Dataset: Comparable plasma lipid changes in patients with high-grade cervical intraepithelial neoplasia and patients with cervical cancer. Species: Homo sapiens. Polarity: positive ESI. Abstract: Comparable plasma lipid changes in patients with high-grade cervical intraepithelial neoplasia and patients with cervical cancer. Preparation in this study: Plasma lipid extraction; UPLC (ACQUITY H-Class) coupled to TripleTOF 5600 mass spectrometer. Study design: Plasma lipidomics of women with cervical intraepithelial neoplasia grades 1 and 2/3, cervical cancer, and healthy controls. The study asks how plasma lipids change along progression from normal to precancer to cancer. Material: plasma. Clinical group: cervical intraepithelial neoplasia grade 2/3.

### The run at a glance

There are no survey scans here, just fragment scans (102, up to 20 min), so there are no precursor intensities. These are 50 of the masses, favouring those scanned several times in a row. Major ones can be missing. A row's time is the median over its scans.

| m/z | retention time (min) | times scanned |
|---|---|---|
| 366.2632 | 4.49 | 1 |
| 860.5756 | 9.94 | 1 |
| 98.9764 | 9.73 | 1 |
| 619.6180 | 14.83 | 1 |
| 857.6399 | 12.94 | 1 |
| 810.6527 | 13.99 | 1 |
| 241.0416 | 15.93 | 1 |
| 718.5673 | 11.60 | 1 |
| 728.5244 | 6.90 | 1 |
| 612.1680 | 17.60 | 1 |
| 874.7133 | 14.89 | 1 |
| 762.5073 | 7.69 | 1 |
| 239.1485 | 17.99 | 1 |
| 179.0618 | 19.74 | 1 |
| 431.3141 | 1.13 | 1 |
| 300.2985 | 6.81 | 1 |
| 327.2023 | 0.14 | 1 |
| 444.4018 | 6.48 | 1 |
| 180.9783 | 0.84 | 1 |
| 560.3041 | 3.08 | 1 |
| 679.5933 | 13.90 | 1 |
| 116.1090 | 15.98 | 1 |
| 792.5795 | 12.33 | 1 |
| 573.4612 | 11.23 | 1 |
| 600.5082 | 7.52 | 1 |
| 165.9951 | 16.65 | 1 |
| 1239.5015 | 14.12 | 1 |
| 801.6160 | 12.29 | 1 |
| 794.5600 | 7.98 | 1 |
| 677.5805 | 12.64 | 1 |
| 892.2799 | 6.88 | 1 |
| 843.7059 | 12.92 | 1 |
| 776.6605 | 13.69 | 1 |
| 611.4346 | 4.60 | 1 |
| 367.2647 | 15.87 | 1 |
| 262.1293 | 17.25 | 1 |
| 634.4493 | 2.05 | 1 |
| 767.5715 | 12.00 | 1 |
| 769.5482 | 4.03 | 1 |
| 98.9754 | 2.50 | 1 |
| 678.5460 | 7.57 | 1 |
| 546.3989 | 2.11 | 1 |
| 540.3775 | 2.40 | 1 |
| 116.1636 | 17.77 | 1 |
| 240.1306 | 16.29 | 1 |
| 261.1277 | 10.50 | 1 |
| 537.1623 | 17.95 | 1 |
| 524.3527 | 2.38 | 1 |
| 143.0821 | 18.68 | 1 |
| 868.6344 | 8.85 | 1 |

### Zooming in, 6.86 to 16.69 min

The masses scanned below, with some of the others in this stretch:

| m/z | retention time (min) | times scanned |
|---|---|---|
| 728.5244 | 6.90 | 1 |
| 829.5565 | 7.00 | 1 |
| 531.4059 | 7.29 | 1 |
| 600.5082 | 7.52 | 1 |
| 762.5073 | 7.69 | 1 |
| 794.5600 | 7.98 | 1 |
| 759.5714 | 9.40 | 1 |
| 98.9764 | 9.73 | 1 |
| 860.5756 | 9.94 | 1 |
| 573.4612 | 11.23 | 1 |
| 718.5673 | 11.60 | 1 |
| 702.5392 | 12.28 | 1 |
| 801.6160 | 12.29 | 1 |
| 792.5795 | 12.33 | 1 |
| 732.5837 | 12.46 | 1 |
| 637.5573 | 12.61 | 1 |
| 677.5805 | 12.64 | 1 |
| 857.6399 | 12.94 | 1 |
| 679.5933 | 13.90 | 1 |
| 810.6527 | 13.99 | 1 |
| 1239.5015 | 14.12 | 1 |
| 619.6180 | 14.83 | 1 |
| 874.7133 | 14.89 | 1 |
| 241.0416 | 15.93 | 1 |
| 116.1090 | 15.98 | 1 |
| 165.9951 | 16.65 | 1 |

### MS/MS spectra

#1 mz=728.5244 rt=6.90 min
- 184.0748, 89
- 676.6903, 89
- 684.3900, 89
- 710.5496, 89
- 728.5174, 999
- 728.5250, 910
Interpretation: Likely formula C40H74NO8P ([M+H]+, ion C40H75NO8P+).

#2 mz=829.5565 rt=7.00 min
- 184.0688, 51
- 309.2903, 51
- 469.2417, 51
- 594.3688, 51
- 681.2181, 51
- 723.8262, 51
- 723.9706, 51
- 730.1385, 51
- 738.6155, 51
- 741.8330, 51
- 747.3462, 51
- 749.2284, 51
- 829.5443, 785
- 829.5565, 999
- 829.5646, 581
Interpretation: Ion formula probably C48H79NO8P+. What was isolated is the M+1 isotope of that ion.

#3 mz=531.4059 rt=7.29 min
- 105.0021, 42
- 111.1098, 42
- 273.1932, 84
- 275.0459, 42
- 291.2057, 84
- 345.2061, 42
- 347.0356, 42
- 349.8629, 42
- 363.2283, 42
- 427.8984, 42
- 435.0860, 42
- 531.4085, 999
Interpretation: Ion formula probably C30H59O5S+. This scan alone may not settle the call.

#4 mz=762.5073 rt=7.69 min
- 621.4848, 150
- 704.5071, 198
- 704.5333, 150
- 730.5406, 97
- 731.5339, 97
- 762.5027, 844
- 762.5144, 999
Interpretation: Ion formula probably C43H73NO8P+.

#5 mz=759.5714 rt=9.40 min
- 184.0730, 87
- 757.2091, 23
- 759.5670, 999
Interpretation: Likely the lipid PC 34:2 (C42H80NO8P, [M+H]+). What was isolated is the M+1 isotope of that ion. Estimated probability 0.70.

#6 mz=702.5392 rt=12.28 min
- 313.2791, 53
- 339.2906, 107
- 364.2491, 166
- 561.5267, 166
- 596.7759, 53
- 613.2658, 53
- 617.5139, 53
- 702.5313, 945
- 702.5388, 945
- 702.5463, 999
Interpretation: Likely the lipid PE O-34:2 (C39H76NO7P, [M+H]+). Estimated probability 0.83.
Assigned peaks:
  702.5463 C39H77NO7P+ precursor
  702.5388 C39H77NO7P+ precursor
  561.5267 C37H69O3+
  364.2491 C21H34NO4+
  339.2906 C21H39O3+

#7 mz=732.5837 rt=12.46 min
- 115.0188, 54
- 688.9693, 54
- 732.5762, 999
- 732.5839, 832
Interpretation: Ion formula probably C41H83NO7P+. This scan alone may not settle the call. Estimated probability 0.74.

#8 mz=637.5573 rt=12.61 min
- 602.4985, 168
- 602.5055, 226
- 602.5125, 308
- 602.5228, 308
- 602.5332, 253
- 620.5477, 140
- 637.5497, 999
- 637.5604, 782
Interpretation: Ion formula probably C39H74NO5+. What was isolated is the M+1 isotope of that ion. Estimated probability 0.62.

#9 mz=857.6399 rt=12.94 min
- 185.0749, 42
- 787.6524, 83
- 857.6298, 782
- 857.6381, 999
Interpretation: Ion formula probably C48H91NO9P+. What was isolated is the M+1 isotope of that ion.

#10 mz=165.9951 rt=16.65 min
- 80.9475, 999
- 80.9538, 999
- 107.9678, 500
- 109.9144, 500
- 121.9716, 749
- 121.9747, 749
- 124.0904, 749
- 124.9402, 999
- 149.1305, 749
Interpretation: Likely inorganic or metal-containing ion. Estimated probability 0.65.

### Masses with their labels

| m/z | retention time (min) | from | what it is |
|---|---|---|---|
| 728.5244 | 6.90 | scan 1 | probably C40H74NO8P [M+H]+ |
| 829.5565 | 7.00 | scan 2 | perhaps an isotope peak of C48H79NO8P+ |
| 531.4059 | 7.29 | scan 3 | tentatively C30H59O5S+ |
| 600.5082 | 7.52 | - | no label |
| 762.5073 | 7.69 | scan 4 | tentatively C43H73NO8P+ |
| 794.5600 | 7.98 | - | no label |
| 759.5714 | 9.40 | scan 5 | perhaps an isotope peak of C42H81NO8P+ |
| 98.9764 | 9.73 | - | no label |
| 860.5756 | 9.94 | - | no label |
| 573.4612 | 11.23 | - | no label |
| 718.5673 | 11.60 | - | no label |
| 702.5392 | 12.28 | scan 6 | likely PE O-34:2, C39H76NO7P [M+H]+ |
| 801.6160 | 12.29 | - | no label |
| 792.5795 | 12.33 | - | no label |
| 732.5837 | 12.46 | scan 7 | tentatively C41H83NO7P+ |
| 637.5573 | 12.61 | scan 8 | perhaps an isotope peak of C39H74NO5+ |
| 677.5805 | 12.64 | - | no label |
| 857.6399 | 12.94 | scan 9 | perhaps an isotope peak of C48H91NO9P+ |
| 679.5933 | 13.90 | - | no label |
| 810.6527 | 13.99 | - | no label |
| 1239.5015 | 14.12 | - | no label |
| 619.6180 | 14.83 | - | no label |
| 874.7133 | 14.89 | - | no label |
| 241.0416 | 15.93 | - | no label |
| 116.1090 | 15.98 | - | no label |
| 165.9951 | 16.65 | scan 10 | probably an inorganic or metal-containing ion |